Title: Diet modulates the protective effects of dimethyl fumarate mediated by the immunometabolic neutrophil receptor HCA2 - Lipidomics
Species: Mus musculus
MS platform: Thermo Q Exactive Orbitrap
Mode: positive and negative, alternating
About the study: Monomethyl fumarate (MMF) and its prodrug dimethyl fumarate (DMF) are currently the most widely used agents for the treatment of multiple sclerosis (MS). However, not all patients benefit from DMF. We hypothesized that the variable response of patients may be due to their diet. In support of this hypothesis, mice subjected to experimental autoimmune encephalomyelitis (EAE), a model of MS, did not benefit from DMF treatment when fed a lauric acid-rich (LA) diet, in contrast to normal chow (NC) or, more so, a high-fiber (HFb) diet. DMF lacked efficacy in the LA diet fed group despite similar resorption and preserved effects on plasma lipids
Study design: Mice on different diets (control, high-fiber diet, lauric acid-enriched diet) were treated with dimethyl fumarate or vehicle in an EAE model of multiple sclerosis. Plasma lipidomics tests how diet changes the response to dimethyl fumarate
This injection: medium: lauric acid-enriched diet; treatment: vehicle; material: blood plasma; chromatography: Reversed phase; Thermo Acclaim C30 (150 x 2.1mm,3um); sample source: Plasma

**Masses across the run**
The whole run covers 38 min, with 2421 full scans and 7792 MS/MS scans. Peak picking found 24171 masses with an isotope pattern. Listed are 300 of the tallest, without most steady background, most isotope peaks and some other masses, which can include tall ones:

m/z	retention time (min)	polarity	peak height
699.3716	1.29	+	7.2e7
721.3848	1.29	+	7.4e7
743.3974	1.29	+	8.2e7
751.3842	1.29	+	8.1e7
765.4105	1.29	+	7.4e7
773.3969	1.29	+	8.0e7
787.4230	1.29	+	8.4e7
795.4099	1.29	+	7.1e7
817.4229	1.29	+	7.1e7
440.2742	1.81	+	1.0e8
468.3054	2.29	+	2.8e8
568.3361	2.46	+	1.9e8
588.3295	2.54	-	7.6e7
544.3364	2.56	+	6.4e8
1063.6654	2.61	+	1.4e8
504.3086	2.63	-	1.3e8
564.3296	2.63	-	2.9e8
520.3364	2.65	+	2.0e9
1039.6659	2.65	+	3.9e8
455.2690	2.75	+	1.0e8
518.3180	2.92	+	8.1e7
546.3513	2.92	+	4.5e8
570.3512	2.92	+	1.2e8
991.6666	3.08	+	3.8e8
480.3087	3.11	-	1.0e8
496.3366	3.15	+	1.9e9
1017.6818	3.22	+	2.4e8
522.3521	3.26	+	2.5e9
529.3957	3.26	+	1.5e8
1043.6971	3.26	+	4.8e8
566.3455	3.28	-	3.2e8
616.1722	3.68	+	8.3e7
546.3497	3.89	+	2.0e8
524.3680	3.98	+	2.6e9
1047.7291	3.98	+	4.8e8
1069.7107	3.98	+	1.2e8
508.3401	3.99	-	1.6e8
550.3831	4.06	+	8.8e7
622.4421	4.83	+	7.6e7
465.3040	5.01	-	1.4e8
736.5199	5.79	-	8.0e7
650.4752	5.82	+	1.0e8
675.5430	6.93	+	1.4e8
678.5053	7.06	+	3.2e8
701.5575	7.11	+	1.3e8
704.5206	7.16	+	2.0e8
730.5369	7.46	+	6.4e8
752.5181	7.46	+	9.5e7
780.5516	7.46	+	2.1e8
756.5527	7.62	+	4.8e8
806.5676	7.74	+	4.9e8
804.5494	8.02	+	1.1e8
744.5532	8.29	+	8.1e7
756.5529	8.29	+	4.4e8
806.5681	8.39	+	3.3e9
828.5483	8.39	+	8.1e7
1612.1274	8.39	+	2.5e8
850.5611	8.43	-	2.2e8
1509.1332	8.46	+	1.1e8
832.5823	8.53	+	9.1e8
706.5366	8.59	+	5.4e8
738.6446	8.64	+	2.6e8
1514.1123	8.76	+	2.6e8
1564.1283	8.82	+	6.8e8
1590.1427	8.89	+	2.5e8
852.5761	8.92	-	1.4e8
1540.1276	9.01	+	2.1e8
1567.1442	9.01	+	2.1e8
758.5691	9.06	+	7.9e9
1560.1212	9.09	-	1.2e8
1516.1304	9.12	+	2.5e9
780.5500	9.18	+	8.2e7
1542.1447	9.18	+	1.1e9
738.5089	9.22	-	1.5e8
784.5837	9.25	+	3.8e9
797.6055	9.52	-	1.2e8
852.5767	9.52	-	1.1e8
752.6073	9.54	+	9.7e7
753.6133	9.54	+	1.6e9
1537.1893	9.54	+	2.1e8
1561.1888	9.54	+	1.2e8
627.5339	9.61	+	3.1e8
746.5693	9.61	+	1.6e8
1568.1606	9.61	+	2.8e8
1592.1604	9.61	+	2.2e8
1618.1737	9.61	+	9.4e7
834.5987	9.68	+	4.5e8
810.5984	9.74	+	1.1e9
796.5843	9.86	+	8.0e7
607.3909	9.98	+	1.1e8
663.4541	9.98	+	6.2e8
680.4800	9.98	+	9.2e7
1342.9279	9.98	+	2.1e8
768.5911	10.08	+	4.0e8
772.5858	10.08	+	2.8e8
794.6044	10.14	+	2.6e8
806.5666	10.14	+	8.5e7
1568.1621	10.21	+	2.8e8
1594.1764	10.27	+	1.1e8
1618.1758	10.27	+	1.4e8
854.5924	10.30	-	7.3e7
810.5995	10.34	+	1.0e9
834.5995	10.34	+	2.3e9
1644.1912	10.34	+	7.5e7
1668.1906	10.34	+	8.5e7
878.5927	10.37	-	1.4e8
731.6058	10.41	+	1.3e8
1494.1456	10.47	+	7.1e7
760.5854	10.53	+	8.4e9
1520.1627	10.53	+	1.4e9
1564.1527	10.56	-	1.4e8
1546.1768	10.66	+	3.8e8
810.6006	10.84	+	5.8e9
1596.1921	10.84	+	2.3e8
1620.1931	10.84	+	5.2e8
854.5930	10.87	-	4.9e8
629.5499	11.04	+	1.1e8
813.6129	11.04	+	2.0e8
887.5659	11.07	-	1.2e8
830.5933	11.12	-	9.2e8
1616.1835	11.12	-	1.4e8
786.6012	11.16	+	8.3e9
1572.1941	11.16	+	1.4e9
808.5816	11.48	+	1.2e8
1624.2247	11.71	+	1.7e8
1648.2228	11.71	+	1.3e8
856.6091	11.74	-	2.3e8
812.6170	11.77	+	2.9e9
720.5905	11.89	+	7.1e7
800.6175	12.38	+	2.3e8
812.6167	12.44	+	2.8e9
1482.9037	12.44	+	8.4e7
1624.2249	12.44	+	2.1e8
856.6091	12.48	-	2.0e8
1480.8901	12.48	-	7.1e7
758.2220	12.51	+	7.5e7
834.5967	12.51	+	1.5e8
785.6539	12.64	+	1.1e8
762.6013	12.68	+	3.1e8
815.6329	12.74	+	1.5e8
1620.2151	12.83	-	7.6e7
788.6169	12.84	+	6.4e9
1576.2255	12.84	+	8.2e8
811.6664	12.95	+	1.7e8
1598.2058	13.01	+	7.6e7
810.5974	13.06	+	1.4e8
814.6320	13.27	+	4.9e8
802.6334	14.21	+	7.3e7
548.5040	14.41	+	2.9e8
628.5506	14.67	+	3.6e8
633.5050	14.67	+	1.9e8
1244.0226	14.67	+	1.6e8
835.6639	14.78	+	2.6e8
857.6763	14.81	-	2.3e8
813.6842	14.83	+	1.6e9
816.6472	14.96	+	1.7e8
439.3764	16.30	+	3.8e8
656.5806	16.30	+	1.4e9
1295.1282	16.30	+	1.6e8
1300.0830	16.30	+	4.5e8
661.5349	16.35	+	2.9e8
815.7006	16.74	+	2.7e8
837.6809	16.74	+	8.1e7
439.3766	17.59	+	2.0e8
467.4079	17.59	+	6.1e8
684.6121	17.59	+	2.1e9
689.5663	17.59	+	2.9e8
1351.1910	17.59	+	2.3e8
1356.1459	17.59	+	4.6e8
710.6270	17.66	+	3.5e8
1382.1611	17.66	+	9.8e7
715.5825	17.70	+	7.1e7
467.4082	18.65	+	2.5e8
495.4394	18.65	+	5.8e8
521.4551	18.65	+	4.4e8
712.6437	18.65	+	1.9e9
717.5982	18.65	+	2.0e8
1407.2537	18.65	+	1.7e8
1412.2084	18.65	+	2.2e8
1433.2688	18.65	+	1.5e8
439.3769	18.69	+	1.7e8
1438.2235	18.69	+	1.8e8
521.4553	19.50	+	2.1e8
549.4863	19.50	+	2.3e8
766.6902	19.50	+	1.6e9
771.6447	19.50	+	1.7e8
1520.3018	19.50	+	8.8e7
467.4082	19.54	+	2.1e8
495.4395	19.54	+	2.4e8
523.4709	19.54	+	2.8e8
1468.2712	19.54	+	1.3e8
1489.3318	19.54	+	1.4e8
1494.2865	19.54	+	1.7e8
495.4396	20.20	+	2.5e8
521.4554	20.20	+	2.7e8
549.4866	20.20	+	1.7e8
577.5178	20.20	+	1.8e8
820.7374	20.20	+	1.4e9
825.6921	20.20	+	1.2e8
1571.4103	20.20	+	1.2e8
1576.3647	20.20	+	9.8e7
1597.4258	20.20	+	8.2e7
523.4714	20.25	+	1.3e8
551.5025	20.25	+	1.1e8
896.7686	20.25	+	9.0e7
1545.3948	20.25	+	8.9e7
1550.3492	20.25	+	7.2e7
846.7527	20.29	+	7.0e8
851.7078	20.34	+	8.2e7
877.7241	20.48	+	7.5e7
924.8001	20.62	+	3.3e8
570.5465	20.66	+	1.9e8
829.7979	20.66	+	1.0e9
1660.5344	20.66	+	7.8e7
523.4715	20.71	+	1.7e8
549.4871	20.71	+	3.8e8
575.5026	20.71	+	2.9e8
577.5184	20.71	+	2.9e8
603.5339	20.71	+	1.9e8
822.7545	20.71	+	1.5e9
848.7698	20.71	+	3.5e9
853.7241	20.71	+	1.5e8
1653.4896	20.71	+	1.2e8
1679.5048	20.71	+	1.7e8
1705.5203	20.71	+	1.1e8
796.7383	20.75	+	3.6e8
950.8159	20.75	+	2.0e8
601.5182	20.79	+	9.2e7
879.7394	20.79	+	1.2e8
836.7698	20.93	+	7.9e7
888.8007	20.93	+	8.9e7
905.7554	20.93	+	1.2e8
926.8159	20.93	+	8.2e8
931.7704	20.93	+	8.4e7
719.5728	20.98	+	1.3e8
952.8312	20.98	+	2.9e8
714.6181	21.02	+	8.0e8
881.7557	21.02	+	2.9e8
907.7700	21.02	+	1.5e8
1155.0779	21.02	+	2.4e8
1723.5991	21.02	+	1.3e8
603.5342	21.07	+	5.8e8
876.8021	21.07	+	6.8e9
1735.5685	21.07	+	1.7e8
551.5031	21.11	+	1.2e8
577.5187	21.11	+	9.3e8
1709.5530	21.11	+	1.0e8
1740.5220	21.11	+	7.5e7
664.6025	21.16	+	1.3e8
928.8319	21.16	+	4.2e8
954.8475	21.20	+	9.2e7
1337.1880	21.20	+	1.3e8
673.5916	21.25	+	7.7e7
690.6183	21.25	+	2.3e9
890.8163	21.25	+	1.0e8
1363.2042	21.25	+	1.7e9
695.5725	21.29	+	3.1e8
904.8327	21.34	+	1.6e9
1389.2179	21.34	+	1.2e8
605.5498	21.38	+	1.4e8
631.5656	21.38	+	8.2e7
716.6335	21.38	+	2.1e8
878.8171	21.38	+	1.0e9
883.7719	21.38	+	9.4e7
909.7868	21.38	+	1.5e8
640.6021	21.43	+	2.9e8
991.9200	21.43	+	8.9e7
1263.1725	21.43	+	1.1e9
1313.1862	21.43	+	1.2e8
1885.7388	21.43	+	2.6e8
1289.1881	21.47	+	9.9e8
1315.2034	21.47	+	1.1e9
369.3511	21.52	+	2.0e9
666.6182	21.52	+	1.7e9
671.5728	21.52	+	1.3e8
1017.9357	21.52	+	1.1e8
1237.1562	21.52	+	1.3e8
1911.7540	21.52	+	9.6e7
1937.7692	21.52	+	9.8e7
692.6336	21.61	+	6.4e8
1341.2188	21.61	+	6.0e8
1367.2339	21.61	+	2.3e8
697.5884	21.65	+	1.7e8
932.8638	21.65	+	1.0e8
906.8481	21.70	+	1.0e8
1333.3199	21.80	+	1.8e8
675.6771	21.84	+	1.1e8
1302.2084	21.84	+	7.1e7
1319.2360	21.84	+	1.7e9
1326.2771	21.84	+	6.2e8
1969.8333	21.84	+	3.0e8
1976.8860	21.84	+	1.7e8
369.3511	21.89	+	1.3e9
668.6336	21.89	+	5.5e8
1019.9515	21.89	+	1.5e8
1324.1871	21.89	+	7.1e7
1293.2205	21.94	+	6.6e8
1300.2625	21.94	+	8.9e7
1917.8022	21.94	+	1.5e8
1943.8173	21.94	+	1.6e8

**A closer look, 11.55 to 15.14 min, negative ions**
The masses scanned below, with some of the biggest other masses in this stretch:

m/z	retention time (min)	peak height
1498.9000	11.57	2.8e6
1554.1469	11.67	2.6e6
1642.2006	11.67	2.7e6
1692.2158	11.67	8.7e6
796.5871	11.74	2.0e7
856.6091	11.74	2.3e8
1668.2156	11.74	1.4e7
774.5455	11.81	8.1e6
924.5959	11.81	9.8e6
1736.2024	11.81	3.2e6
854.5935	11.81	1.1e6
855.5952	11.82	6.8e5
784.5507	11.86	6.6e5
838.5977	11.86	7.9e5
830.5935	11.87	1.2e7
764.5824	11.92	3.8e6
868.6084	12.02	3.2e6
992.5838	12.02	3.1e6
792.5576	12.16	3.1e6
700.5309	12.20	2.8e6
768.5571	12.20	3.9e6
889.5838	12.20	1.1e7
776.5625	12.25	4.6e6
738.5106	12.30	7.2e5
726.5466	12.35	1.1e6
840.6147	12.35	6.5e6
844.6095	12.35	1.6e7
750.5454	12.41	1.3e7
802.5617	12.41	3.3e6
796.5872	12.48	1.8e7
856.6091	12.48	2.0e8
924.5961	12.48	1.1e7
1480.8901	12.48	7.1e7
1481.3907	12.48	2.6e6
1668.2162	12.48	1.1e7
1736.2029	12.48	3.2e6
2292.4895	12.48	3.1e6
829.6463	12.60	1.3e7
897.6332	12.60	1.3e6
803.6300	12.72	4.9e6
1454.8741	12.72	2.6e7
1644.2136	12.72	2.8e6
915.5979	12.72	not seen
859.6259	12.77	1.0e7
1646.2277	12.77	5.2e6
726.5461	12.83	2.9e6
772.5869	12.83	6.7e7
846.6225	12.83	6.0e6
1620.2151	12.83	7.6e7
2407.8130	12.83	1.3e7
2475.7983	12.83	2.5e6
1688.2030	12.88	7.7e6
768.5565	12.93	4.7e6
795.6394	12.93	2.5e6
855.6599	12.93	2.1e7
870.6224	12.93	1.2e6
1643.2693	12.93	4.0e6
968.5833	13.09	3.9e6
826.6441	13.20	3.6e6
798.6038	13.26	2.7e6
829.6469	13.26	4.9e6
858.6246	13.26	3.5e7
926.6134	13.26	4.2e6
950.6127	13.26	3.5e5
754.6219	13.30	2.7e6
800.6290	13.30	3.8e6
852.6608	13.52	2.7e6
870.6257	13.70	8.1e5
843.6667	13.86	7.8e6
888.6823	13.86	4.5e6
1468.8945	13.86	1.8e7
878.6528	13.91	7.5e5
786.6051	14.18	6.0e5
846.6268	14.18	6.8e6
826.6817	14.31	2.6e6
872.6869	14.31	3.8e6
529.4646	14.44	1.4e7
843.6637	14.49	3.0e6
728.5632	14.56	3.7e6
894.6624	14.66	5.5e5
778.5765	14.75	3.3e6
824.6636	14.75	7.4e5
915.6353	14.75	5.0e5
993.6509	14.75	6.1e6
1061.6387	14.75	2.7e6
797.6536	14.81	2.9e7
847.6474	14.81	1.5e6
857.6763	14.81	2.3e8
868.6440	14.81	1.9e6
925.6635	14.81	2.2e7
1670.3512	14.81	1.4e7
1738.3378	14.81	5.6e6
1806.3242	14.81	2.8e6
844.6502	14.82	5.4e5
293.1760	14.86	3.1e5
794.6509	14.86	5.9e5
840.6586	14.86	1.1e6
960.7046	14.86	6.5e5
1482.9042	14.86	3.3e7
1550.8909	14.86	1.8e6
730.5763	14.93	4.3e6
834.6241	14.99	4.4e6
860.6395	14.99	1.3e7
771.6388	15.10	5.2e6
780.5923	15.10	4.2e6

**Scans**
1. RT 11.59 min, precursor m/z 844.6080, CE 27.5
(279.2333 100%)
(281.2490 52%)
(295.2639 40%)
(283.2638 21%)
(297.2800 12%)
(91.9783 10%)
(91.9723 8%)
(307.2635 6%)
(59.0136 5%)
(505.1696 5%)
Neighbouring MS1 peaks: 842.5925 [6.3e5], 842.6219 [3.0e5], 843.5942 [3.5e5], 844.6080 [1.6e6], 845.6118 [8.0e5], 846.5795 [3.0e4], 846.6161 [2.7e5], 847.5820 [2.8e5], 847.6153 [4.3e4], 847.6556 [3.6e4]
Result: Ion formula probably C46H87NO10P-. Estimated probability 0.66.
Annotated peaks: 59.0136 = C2H3O2-; 279.2333 = C18H31O2-; 281.2490 = C18H33O2-; 283.2638 = C18H35O2-; 295.2639 = C19H35O2-; 297.2800 = C19H37O2-; 307.2635 = C20H35O2-

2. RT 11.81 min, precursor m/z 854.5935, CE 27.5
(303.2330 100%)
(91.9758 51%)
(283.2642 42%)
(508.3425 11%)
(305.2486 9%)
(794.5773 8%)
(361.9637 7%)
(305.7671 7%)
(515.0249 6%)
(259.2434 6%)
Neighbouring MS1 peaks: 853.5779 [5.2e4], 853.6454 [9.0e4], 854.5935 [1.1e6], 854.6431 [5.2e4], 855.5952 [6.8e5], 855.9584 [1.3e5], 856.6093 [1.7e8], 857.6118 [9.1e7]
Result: Fragments are those of a phosphatidylcholine. Mass fits PC 18:0_20:4, C46H84NO8P, as [M+HCOO]-.
Annotated peaks: 259.2434 = C19H31-; 283.2642 = C18H35O2-; 303.2330 = C20H31O2-; 305.2486 = C20H33O2-; 508.3425 = C25H51NO7P-

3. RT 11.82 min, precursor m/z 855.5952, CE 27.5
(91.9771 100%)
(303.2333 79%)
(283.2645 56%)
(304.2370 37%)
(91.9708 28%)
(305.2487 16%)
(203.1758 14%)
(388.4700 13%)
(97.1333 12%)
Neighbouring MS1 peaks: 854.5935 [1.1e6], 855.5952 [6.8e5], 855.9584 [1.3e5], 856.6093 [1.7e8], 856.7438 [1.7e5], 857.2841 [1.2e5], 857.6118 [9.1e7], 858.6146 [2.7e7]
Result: Ion formula C47H85NO10P-; adduct and structure open. What was isolated is the M+1 isotope of that ion.

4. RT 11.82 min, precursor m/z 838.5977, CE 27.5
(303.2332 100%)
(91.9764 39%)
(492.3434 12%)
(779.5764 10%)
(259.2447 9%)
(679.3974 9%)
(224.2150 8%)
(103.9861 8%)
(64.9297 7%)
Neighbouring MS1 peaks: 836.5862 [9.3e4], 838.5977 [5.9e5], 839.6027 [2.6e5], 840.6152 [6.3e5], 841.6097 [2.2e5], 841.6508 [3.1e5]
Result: Likely formula C46H84NO7P ([M+HCOO]-, ion C47H85NO9P-). Estimated probability 0.71. Likely class: Glycerophospholipids.
Annotated peaks: 259.2447 = C19H31-; 303.2332 = C20H31O2-; 492.3434 = C25H51NO6P-

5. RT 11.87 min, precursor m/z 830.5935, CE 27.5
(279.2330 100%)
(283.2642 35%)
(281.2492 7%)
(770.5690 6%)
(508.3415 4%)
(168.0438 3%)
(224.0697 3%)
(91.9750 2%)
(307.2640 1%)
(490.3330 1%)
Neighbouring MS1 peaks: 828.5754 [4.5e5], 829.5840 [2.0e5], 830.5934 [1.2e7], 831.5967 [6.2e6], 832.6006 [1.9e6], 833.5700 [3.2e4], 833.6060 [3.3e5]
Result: [M+HCOO]- of PC 18:0_18:2, C44H84NO8P (rule-based lipid annotation).
Annotated peaks: 279.2330 = C18H31O2-; 281.2492 = C18H33O2-; 283.2642 = C18H35O2-; 508.3415 = C25H51NO7P-; 770.5690 = C43H81NO8P- loss of C2H4O2

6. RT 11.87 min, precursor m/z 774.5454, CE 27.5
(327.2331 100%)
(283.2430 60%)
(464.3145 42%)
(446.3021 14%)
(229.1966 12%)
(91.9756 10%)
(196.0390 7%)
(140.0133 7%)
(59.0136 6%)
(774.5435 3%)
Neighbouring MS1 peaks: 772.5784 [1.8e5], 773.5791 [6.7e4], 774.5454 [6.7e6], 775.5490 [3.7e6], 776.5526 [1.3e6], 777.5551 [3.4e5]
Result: A weak lead: PE O-40:7, C45H78NO7P, [M-H]-. Estimated probability 0.57.
Annotated peaks: 59.0136 = C2H3O2-; 196.0390 = C5H11NO5P-; 229.1966 = C17H25-; 283.2430 = C21H31-; 446.3021 = C23H45NO5P-; 774.5435 = precursor

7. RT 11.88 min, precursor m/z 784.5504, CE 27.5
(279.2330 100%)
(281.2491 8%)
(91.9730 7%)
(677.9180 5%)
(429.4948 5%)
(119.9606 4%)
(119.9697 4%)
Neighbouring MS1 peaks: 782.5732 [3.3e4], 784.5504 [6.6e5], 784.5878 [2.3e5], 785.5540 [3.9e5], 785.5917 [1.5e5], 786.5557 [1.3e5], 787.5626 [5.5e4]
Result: Tentatively CCCCCC=CCC=CCCCCCCCC(=O)OC(COC(=O)CCCCCCCCCCCCCCC)COP(=O)(O)OCCNC(=O)CCC or a related isomer (C43H80NO9P, [M-H]-). Estimated probability 0.51.
Possible structures for C43H80NO9P [M-H]- (probability): CCCCCC=CCC=CCCCCCCCC(=O)OC(COC(=O)CCCCCCCCCCCCCCC)COP(=O)(O)OCCNC(=O)CCC (0.06); CCCCCC=CCC=CCCCCCCCC(=O)OC(COC(C)=O)COP(=O)(O)OCCNC(=O)CCCCCCCCCCCCCCCCC (0.06); CCCCCC=CCC=CCCCCCCCC(=O)OCC(COP(=O)(O)OCCNC(=O)CCCCCCCCCCCCCCCCC)OC(C)=O (0.04); other (0.84)
Annotated peaks: 279.2330 = C18H31O2-; 281.2491 = C18H33O2-

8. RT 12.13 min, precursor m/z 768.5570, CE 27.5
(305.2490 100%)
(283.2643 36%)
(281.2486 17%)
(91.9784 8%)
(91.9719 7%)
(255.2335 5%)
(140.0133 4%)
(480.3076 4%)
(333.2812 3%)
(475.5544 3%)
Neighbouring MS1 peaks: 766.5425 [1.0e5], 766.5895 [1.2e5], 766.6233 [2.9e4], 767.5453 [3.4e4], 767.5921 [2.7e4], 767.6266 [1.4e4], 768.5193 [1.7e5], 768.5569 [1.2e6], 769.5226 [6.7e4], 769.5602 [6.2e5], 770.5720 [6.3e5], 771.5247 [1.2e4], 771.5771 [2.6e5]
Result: Fragments are those of a phosphatidylethanolamine. Mass fits PE 18:0_20:3, C43H80NO8P, as [M-H]-. Double-bond positions are not determined.
Annotated peaks: 255.2335 = C16H31O2-; 281.2486 = C18H33O2-; 283.2643 = C18H35O2-; 305.2490 = C20H33O2-

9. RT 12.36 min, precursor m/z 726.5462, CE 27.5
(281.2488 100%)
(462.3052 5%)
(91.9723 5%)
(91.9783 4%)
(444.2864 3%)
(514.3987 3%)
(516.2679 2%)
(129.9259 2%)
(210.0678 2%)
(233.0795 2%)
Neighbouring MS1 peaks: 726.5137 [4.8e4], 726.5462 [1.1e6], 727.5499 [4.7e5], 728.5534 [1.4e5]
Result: [M-H]- of PE O-36:3, C41H78NO7P. Estimated probability 0.96.
Annotated peaks: 281.2488 = C18H33O2-

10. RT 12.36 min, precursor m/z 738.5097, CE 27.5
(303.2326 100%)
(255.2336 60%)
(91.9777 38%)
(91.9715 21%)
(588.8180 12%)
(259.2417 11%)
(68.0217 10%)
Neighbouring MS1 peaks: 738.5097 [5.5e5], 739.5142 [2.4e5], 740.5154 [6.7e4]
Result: Likely formula C41H74NO8P ([M-H]-, ion C41H73NO8P-). Estimated probability 0.95.
Annotated peaks: 255.2336 = C16H31O2-; 259.2417 = C19H31-; 303.2326 = C20H31O2-

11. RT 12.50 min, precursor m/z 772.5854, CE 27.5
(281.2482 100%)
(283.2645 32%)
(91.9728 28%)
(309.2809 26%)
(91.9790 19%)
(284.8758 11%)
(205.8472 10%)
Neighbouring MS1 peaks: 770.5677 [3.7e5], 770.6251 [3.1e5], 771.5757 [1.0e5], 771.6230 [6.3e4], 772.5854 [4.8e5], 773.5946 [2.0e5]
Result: [M-H]- of PE 38:1, C43H84NO8P. Estimated probability 0.91.
Annotated peaks: 281.2482 = C18H33O2-; 283.2645 = C18H35O2-; 309.2809 = C20H37O2-

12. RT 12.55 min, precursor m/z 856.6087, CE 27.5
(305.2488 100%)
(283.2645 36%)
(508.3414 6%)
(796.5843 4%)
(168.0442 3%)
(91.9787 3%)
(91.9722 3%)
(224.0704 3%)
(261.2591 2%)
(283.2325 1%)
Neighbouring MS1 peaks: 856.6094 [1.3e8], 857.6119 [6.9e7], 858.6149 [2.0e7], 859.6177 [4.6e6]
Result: [M+HCOO]- of PC 18:0_20:3, C46H86NO8P (rule-based lipid annotation).
Annotated peaks: 283.2645 = C18H35O2-; 305.2488 = C20H33O2-; 508.3414 = C25H51NO7P-; 796.5843 = C45H83NO8P- loss of C2H4O2

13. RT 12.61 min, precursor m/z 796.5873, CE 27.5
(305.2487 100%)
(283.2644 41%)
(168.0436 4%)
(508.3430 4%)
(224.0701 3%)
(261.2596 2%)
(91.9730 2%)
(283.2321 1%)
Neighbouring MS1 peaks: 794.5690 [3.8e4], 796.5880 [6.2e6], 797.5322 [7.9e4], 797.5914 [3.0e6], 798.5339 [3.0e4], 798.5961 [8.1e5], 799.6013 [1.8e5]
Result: Likely formula C45H84NO8P ([M-H]-, ion C45H83NO8P-). Estimated probability 1.00. Likely class: Glycerophospholipids.
Possible structures for C45H84NO8P [M-H]- (probability): CCCCCCCCC=CCC=CCC=CCCCC(=O)OC(COC(=O)CCCCCCCCCCCCCCCCC)COP(=O)(O)OCCN(C)C (0.22); CCCCCCCCC=CCC=CCC=CCCCC(=O)OCC(COP(=O)(O)OCCN(C)C)OC(=O)CCCCCCCCCCCCCCCCC (0.06); other (0.72)
Annotated peaks: 168.0436 = C4H11NO4P-; 283.2644 = C18H35O2-; 305.2487 = C20H33O2-; 508.3430 = C25H51NO7P-

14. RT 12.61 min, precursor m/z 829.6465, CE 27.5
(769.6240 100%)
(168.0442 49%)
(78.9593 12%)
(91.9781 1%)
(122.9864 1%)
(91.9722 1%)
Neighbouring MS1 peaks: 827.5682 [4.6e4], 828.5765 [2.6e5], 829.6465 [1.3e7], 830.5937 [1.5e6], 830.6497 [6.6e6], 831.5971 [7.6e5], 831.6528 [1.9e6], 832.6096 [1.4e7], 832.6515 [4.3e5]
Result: Level 3: SM 40:2;O2 | C45H89N2O6P | [M+HCOO]-. Only the total of carbons and double bonds is known.
Annotated peaks: 78.9593 = O3P-; 168.0442 = C4H11NO4P-; 769.6240 = C44H86N2O6P- loss of C2H4O2

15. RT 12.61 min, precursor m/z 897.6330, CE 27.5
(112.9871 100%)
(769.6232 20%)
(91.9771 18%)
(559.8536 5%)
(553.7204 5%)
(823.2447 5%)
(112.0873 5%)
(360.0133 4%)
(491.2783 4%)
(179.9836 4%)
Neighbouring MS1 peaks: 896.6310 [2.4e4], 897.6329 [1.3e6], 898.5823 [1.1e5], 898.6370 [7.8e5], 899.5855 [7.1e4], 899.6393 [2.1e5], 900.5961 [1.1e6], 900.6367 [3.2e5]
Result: Appears at about the same time as scan 14, and the two masses fit one molecule, C45H89N2O6P, as [M+HCOO]- there and [M+HCOO+HCOONa]- here. So this ion is probably C47H91N2NaO10P-.
Annotated peaks: 179.9836 = C5H4NNaO3P-

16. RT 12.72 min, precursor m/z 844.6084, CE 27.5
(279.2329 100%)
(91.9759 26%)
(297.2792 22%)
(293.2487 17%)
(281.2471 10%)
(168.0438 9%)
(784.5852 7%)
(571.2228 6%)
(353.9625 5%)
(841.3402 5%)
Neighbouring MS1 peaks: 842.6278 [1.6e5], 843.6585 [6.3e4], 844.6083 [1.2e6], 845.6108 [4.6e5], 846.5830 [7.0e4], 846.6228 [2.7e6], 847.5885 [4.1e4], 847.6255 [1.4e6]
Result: Fragments are those of a phosphatidylcholine. Mass fits PC 18:2_19:0, C45H86NO8P, as [M+HCOO]-.
Annotated peaks: 168.0438 = C4H11NO4P-; 279.2329 = C18H31O2-; 281.2471 = C18H33O2-; 293.2487 = C19H33O2-; 297.2792 = C19H37O2-; 784.5852 = C44H83NO8P- loss of C2H4O2

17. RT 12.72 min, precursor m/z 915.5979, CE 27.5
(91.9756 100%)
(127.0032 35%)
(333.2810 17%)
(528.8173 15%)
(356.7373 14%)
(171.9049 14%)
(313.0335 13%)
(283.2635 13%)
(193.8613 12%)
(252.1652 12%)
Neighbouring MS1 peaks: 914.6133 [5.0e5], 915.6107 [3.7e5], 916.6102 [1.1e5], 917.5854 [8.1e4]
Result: Likely formula C49H89O13P ([M-H]-, ion C49H88O13P-). This scan alone may not settle the call. Estimated probability 0.78.
Annotated peaks: 127.0032 = C5H3O4-; 283.2635 = C18H35O2-; 333.2810 = C22H37O2-

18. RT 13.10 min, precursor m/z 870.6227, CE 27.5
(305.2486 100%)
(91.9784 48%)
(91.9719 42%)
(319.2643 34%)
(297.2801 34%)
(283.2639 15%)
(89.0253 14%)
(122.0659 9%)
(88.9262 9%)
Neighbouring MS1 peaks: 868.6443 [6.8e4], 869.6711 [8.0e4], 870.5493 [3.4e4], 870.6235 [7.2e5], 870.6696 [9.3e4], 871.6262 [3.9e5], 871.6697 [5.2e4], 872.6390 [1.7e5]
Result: Likely formula C47H88NO8P ([M+HCOO]-, ion C48H89NO10P-). Estimated probability 0.96.
Annotated peaks: 89.0253 = C3H5O3-; 283.2639 = C18H35O2-; 297.2801 = C19H37O2-; 305.2486 = C20H33O2-; 319.2643 = C21H35O2-

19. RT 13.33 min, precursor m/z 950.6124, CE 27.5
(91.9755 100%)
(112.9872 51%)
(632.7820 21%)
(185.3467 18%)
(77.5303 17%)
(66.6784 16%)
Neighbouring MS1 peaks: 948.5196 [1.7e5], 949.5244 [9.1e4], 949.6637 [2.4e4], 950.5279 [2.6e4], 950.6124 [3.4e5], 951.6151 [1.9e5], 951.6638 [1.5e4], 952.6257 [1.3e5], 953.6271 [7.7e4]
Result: A weak lead: PS 44:6, C50H86NO10P, [M+CH3COO]-. Estimated probability 0.53.
Annotated peaks: 112.9872 = C4HO4-

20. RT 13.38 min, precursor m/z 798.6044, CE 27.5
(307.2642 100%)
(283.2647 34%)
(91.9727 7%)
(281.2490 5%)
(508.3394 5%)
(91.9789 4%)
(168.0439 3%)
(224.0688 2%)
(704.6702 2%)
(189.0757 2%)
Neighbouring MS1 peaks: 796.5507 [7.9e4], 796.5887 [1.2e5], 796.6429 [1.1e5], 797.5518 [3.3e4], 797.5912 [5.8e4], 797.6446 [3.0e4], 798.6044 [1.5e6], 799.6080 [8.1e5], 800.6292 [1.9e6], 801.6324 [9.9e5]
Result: Likely formula C45H86NO8P ([M-H]-, ion C45H85NO8P-). Estimated probability 0.95.
Possible structures for C45H86NO8P [M-H]- (probability): CCCCCC=CCC=CCCCCCCCCCC(=O)OC(COC(=O)CCCCCCCCCCCCCCCCC)COP(=O)(O)OCCN(C)C (0.18); CCCCCC=CCC=CCCCCCCCCCC(=O)OCC(COP(=O)(O)OCCN(C)C)OC(=O)CCCCCCCCCCCCCCCCC (0.11); other (0.71)
Annotated peaks: 281.2490 = C18H33O2-; 283.2647 = C18H35O2-; 307.2642 = C20H35O2-; 508.3394 = C25H51NO7P-

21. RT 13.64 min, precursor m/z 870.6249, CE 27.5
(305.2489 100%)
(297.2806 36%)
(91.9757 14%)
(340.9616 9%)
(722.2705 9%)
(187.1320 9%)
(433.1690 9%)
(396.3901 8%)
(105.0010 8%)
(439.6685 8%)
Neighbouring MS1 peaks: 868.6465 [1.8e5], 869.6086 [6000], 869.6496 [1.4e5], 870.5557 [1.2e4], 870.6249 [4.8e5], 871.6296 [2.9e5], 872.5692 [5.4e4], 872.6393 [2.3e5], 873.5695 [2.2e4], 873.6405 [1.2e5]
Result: Ion formula probably C48H89NO10P-.
Annotated peaks: 297.2806 = C19H37O2-; 305.2489 = C20H33O2-

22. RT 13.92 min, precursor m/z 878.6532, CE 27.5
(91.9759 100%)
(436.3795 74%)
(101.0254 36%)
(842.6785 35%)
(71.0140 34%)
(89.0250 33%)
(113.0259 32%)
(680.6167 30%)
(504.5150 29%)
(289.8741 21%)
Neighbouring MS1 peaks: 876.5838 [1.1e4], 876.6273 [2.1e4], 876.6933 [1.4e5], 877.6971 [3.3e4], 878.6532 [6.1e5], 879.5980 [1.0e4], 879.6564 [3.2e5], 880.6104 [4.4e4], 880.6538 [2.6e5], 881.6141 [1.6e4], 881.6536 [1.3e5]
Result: Neutral losses: HCl to 842.6785. Fragments with one fitting formula: 113.0259 C5H5O3-, 89.0250 C3H5O3-, 71.0140 C3H3O2-. Often a marker: 113.0259 (hexuronic acid or hexose fragment), 89.0250 (lactate); isomers are possible.

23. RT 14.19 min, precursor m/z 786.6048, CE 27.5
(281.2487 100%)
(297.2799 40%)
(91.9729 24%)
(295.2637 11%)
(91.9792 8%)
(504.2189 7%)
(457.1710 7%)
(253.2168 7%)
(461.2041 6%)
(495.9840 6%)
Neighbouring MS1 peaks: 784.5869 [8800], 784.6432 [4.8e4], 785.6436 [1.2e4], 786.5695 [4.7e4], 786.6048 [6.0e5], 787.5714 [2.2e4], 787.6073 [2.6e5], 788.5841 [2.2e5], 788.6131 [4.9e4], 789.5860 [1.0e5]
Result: Ion formula probably C44H85NO8P-. This ion alone may not settle the call. Estimated probability 0.54.
Annotated peaks: 253.2168 = C16H29O2-; 281.2487 = C18H33O2-; 295.2637 = C19H35O2-; 297.2799 = C19H37O2-

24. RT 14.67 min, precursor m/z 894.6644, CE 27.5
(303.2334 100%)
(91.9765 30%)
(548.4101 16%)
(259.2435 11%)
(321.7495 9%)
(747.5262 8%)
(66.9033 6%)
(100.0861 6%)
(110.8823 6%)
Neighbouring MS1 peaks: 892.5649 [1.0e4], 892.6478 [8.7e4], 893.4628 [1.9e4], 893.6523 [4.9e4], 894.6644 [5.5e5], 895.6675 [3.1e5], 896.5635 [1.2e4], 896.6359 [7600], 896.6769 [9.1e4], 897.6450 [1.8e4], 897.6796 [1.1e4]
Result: Likely formula C50H92NO7P ([M+HCOO]-, ion C51H93NO9P-). This scan alone may not settle the call. Estimated probability 0.81.
Annotated peaks: 259.2435 = C19H31-; 303.2334 = C20H31O2-; 548.4101 = C29H59NO6P-

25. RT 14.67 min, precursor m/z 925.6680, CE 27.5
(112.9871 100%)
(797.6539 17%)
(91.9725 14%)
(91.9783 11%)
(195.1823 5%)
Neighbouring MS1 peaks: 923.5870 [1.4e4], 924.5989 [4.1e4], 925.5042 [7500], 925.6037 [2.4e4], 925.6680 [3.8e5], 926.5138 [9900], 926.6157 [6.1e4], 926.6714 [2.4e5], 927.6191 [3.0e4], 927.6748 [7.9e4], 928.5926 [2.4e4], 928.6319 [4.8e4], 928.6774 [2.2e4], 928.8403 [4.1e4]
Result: Ion formula probably C49H95N2NaO10P-. This ion alone may not settle the call. Estimated probability 0.74.

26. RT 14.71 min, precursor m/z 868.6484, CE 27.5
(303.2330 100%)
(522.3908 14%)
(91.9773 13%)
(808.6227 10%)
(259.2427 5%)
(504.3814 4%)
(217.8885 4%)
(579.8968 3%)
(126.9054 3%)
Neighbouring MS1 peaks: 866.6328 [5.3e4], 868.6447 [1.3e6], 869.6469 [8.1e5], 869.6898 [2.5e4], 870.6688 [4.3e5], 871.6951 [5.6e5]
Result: Probably PC O-40:4, C48H90NO7P, as [M+HCOO]-. Estimated probability 0.72.
Annotated peaks: 259.2427 = C19H31-; 303.2330 = C20H31O2-; 504.3814 = C27H55NO5P-; 522.3908 = C27H57NO6P-; 808.6227 = C47H87NO7P- loss of C2H4O2

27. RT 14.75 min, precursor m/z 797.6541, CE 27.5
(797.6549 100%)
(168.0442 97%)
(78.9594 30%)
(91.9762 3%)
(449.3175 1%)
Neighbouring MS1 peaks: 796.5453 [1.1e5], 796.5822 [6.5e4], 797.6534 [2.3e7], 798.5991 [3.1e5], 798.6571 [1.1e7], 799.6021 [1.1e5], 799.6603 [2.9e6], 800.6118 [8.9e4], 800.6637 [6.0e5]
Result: Likely formula C46H91N2O6P ([M-H]-, ion C46H90N2O6P-). Estimated probability 0.88.
Annotated peaks: 78.9594 = O3P-; 168.0442 = C4H11NO4P-; 797.6549 = precursor

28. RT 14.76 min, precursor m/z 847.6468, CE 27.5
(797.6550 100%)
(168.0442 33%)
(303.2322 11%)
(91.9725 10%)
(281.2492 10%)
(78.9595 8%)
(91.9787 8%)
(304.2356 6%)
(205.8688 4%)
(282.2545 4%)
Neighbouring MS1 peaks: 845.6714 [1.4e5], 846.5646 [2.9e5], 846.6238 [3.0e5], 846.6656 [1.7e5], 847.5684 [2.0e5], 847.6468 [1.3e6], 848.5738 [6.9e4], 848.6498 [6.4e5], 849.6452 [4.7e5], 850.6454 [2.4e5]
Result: Probably SM 42:2;O2, C47H93N2O6P, as [M+Cl]-. Estimated probability 0.73.
Annotated peaks: 281.2492 = C18H33O2-

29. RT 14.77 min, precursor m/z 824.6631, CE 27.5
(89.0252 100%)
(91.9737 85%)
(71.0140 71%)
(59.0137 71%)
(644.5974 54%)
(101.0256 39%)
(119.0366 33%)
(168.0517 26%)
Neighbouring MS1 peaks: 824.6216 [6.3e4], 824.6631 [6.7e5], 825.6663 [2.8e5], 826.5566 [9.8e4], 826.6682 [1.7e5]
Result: Probably HexCer 42:2;O3, C48H91NO9, as [M-H]-. Estimated probability 0.90.
Annotated peaks: 59.0137 = C2H3O2-; 71.0140 = C3H3O2-; 89.0252 = C3H5O3-; 101.0256 = C4H5O3-; 119.0366 = C4H7O4-; 168.0517 = C4H10NO6-; 644.5974 = C42H78NO3- loss of C6H12O6

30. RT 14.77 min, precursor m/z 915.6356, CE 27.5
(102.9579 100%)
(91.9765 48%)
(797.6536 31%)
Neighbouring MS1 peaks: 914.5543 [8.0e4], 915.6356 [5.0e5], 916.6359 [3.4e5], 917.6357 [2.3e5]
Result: Ion formula probably C48H94ClN2NaO8P-. This ion alone may not settle the call. Estimated probability 0.52.

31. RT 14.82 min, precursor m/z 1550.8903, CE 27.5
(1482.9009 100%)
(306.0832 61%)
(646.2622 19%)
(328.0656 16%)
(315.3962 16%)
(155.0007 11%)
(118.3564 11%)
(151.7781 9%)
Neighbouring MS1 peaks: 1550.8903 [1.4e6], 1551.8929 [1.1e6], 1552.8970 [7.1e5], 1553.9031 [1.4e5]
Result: Tentatively CCCCCCCCCCCCCC=CC(O)C(COC1OC(CO)C(OC2OC(CO)C(OC3OC(CO)C(O)C(O)C3NC(C)=O)C(OC3(C(=O)O)CC(O)C(NC(=O)CO)C(C(O)C(O)CO)O3)C2O)C(O)C1O)NC(=O)CCCCCCCCCCCCCCCCCCCCCCC or a related isomer (C73H133N3O27, [M-H+HCOONa]-). This ion alone may not settle the call. Estimated probability 0.51.

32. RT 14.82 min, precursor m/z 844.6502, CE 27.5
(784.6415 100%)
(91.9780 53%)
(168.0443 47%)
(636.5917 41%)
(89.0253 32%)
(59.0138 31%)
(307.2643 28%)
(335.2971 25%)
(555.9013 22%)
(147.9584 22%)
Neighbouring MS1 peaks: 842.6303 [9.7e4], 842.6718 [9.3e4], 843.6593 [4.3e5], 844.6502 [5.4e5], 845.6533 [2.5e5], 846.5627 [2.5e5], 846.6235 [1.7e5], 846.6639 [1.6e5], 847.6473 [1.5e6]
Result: Probably HexCer 39:1;O3, C45H87NO9, as [M+CH3COO]-. Estimated probability 0.71.
Annotated peaks: 59.0138 = C2H3O2-; 89.0253 = C3H5O3-; 307.2643 = C20H35O2-; 335.2971 = C22H39O2-; 636.5917 = C40H78NO4-

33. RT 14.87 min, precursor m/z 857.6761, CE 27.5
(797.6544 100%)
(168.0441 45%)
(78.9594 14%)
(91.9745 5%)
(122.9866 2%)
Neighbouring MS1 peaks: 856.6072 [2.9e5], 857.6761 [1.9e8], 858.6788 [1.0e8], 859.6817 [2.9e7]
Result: Elutes with scan 28, and the two masses fit one molecule, C47H93N2O6P, as [M+Cl]- there and [M+HCOO]- here. sphingomyelin; SM 42:2;O2; C47H93N2O6P; [M+HCOO]-.
Annotated peaks: 78.9594 = O3P-; 168.0441 = C4H11NO4P-; 797.6544 = C46H90N2O6P- loss of C2H4O2

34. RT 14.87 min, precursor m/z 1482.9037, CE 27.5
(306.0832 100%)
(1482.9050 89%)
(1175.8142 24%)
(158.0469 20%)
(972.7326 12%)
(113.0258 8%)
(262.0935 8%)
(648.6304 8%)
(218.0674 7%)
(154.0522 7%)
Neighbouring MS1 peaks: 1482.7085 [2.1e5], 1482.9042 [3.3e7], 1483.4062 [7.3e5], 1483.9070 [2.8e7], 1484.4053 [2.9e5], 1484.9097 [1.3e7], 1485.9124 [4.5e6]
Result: Elutes with scan 31, and together they fit one molecule, C73H133N3O27, as [M-H+HCOONa]- there and [M-H]- here. That would make the ion C73H132N3O27-.
Annotated peaks: 113.0258 = C5H5O3-; 154.0522 = C7H8NO3-; 158.0469 = C6H8NO4-; 218.0674 = C8H12NO6-; 262.0935 = C10H16NO7-; 306.0832 = C11H16NO9-; 1482.9050 = precursor

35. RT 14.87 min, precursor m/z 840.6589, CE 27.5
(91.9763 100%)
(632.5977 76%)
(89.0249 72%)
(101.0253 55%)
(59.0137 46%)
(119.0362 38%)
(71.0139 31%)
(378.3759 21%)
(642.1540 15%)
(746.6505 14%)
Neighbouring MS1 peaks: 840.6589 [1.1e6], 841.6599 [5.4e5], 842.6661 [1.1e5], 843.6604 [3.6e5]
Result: Ion formula probably C48H90NO10-. Estimated probability 0.65.
Annotated peaks: 59.0137 = C2H3O2-; 71.0139 = C3H3O2-; 89.0249 = C3H5O3-; 101.0253 = C4H5O3-; 119.0362 = C4H7O4-; 378.3759 = C25H48NO-; 632.5977 = C41H78NO3-

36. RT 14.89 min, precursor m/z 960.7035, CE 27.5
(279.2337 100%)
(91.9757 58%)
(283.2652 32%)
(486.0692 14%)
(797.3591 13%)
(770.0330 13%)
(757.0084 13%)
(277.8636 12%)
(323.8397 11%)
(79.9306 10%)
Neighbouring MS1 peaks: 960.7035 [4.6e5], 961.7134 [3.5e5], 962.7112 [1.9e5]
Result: Ion formula probably C56H99NO9P-. Estimated probability 0.51.
Annotated peaks: 279.2337 = C18H31O2-; 283.2652 = C18H35O2-

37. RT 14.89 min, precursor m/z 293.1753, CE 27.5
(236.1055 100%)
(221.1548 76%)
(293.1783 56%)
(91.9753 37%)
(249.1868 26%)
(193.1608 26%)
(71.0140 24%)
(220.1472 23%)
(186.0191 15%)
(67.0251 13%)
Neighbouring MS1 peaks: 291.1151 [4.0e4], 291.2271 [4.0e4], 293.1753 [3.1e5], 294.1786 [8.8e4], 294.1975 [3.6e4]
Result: Likely CC(C)(C)C1=CC(O)(CCC(=O)O)C=C(C(C)(C)C)C1=O or a close isomer (C17H26O4, [M-H]-). Estimated probability 0.78.
Possible structures for C17H26O4 [M-H]- (probability): CC(C)(C)C1=CC(O)(CCC(=O)O)C=C(C(C)(C)C)C1=O (0.42); other (0.58)
Annotated peaks: 71.0140 = C3H3O2-; 193.1608 = C13H21O- loss of C4H4O3; 221.1548 = C14H21O2- loss of C3H4O2; 249.1868 = C16H25O2- loss of CO2; 293.1783 = precursor

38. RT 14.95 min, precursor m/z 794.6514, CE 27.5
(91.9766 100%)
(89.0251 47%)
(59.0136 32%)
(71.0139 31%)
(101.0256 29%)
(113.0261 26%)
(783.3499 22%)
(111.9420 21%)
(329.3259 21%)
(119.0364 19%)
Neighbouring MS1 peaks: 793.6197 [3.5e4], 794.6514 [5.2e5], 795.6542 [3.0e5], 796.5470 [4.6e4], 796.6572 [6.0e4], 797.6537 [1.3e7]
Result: [M-H]- of HexCer 41:2;O2, C47H89NO8. Estimated probability 0.92.
Annotated peaks: 59.0136 = C2H3O2-; 71.0139 = C3H3O2-; 89.0251 = C3H5O3-; 101.0256 = C4H5O3-; 113.0261 = C5H5O3-; 119.0364 = C4H7O4-

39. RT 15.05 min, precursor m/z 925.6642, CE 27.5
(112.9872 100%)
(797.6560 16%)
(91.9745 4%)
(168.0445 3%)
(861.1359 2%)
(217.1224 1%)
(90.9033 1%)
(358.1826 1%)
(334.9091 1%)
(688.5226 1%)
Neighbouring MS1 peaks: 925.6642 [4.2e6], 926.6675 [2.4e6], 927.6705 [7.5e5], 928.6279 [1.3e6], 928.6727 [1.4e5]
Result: This mass peaks at the same time as that of scan 28, and together they fit one molecule, C47H93N2O6P, as [M+Cl]- there and [M+CF3COO]- here. Without that clue: Ion formula probably C49H95N2NaO10P-. This ion alone may not settle the call. Estimated probability 0.72.

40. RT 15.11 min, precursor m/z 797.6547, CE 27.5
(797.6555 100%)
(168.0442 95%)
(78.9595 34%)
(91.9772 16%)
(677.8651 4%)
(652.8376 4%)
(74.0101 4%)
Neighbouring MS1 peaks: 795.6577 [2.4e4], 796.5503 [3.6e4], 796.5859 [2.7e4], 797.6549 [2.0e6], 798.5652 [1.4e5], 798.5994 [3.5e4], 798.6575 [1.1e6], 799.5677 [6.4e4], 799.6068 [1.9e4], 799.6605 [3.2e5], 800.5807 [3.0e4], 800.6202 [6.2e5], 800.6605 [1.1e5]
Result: Probably SM 41:2;O2, C46H91N2O6P, as [M-H]-. Estimated probability 0.85.
Annotated peaks: 78.9595 = O3P-; 168.0442 = C4H11NO4P-; 797.6555 = precursor

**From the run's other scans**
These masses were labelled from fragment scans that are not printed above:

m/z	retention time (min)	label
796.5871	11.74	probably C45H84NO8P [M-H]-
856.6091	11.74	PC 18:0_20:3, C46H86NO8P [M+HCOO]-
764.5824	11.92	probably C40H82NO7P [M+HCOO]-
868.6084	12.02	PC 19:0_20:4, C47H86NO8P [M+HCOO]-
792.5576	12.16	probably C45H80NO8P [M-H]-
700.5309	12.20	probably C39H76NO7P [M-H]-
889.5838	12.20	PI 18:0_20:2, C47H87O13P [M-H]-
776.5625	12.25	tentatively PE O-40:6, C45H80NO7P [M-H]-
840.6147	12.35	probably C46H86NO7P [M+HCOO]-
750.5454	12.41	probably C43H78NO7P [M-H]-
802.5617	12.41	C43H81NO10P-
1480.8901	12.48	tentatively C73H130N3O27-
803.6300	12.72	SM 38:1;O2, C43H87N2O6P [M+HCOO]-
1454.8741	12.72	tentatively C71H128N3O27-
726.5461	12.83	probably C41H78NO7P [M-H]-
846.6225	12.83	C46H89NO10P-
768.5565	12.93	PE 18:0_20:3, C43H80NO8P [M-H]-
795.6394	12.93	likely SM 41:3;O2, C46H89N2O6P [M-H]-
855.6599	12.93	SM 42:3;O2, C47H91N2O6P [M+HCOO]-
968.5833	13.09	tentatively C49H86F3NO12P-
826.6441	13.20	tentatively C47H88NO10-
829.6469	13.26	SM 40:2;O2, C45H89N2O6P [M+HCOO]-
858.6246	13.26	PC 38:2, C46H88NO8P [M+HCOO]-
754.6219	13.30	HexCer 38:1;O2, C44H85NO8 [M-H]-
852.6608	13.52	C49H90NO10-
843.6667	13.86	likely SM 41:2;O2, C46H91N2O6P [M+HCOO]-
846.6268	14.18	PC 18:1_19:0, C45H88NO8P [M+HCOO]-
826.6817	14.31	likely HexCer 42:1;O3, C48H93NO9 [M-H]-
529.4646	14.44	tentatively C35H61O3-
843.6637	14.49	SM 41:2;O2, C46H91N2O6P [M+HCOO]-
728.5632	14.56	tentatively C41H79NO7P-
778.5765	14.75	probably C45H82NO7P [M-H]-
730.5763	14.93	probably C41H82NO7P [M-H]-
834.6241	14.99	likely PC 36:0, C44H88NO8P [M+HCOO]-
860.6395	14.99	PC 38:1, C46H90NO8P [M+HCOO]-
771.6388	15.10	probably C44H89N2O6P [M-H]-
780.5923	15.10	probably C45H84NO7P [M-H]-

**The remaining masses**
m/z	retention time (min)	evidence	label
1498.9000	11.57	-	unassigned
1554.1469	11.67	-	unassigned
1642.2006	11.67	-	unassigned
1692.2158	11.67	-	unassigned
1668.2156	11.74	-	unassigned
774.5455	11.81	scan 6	tentatively PE O-40:7, C45H78NO7P [M-H]-
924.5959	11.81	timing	probably [M+HCOO+HCOONa]- of the molecule that gives 856.6091 (PC 18:0_20:3)
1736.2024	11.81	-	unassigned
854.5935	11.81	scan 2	PC 18:0_20:4, C46H84NO8P [M+HCOO]-
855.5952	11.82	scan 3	perhaps an isotope peak of C47H85NO10P-
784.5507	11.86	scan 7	tentatively CCCCCC=CCC=CCCCCCCCC(=O)OC(COC(=O)CCCCCCCCCCCCCCC)COP(=O)(O)OCCNC(=O)CCC or an isomer, C43H80NO9P [M-H]-
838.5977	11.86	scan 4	probably C46H84NO7P [M+HCOO]-
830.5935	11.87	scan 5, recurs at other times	PC 18:0_18:2, C44H84NO8P [M+HCOO]- (perhaps background, or a peak's tail)
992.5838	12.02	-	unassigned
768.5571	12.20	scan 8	PE 18:0_20:3, C43H80NO8P [M-H]-
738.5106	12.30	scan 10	probably C41H74NO8P [M-H]-
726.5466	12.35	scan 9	PE O-36:3, C41H78NO7P [M-H]-
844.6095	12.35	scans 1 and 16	PC 18:2_19:0, C45H86NO8P [M+HCOO]-
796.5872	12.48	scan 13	probably C45H84NO8P [M-H]-
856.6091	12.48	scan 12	PC 18:0_20:3, C46H86NO8P [M+HCOO]-
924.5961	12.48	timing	probably [M+HCOO+HCOONa]- of the molecule that gives 856.6091 (PC 18:0_20:3)
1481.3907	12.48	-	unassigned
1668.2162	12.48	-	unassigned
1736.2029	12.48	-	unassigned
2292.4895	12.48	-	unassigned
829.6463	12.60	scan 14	SM 40:2;O2, C45H89N2O6P [M+HCOO]-
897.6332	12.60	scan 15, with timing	probably [M+HCOO+HCOONa]- of the molecule that gives 829.6463 (SM 40:2;O2)
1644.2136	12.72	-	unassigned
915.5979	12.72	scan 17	probably C49H89O13P [M-H]- (not in the survey scan, so doubtful)
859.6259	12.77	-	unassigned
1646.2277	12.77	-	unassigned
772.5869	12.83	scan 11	PE 38:1, C43H84NO8P [M-H]-
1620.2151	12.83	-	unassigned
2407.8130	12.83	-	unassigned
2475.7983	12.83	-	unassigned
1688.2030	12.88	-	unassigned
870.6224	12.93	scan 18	probably C47H88NO8P [M+HCOO]-
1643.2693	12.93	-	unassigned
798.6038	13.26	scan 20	probably C45H86NO8P [M-H]-
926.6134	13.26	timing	probably [M+HCOO+HCOONa]- of the molecule that gives 858.6246 (PC 38:2)
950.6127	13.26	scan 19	tentatively PS 44:6, C50H86NO10P [M+CH3COO]-
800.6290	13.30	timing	probably [M+HCOO]- of the molecule that gives 754.6219 (HexCer 38:1;O2)
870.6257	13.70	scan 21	tentatively C48H89NO10P-
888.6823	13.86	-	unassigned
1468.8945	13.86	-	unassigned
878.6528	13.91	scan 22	unassigned
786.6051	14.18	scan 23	tentatively C44H85NO8P-
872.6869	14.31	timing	probably [M+HCOO]- of the molecule that gives 826.6817 (likely HexCer 42:1;O3)
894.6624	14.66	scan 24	probably C50H92NO7P [M+HCOO]-
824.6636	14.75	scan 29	likely HexCer 42:2;O3, C48H91NO9 [M-H]-
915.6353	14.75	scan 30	tentatively C48H94ClN2NaO8P-
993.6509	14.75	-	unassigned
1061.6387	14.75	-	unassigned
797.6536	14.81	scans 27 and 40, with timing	likely SM 41:2;O2, C46H91N2O6P [M-H]-, though it may just be an in-source fragment of the molecule that gives 857.6763 (SM 42:2;O2)
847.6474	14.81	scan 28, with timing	probably [M+Cl]- of the molecule that gives 857.6763 (SM 42:2;O2)
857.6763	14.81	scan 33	SM 42:2;O2, C47H93N2O6P [M+HCOO]-
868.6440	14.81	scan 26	likely PC O-40:4, C48H90NO7P [M+HCOO]-
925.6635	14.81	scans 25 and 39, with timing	probably [M+HCOO+HCOONa]- of the molecule that gives 857.6763 (SM 42:2;O2)
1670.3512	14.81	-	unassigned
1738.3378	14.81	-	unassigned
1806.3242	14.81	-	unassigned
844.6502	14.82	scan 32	likely HexCer 39:1;O3, C45H87NO9 [M+CH3COO]-
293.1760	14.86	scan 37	likely CC(C)(C)C1=CC(O)(CCC(=O)O)C=C(C(C)(C)C)C1=O or an isomer, C17H26O4 [M-H]-, usually a lab contaminant
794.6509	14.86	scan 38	HexCer 41:2;O2, C47H89NO8 [M-H]-
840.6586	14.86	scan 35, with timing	probably [M+HCOO]- of the molecule that gives 794.6509 (HexCer 41:2;O2)
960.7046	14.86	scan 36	tentatively C56H99NO9P-
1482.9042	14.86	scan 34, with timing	probably [M-H]- of the molecule that gives 1550.8909 (C73H133N3O27)
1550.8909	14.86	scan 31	tentatively CCCCCCCCCCCCCC=CC(O)C(COC1OC(CO)C(OC2OC(CO)C(OC3OC(CO)C(O)C(O)C3NC(C)=O)C(OC3(C(=O)O)CC(O)C(NC(=O)CO)C(C(O)C(O)CO)O3)C2O)C(O)C1O)NC(=O)CCCCCCCCCCCCCCCCCCCCCCC or an isomer, C73H133N3O27 [M-H+HCOONa]-

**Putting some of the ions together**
- At 11.74 min, 2 masses probably come from one molecule, PC 18:0_20:3 (C46H86NO8P): 856.6091 [M+HCOO]- and 924.5959 [M+HCOO+HCOONa]-.
- At 12.48 min, 2 masses probably come from one molecule, PC 18:0_20:3 (C46H86NO8P): 856.6091 [M+HCOO]- and 924.5961 [M+HCOO+HCOONa]-.
- At 12.60 min, 2 masses probably come from one molecule, SM 40:2;O2 (C45H89N2O6P): 829.6463 [M+HCOO]- and 897.6332 [M+HCOO+HCOONa]-.
- At 13.26 min, 2 masses probably come from one molecule, PC 38:2 (C46H88NO8P): 858.6246 [M+HCOO]- and 926.6134 [M+HCOO+HCOONa]-.
- At 13.30 min, 2 masses probably come from one molecule, HexCer 38:1;O2 (C44H85NO8): 754.6219 [M-H]- and 800.6290 [M+HCOO]-.
- At 14.31 min, 2 masses probably come from one molecule, likely HexCer 42:1;O3 (C48H93NO9): 826.6817 [M-H]- and 872.6869 [M+HCOO]-.
- At 14.81 min, 3 masses probably come from one molecule, SM 42:2;O2 (C47H93N2O6P): 857.6763 [M+HCOO]-, 847.6474 [M+Cl]- and 925.6635 [M+HCOO+HCOONa]-.
- At 14.86 min, 2 masses probably come from one molecule, HexCer 41:2;O2 (C47H89NO8): 794.6509 [M-H]- and 840.6586 [M+HCOO]-.
- At 14.86 min, 2 masses probably come from one molecule, tentatively CCCCCCCCCCCCCC=CC(O)C(COC1OC(CO)C(OC2OC(CO)C(OC3OC(CO)C(O)C(O)C3NC(C)=O)C(OC3(C(=O)O)CC(O)C(NC(=O)CO)C(C(O)C(O)CO)O3)C2O)C(O)C1O)NC(=O)CCCCCCCCCCCCCCCCCCCCCCC or an isomer (C73H133N3O27): 1550.8909 [M-H+HCOONa]- and 1482.9042 [M-H]-.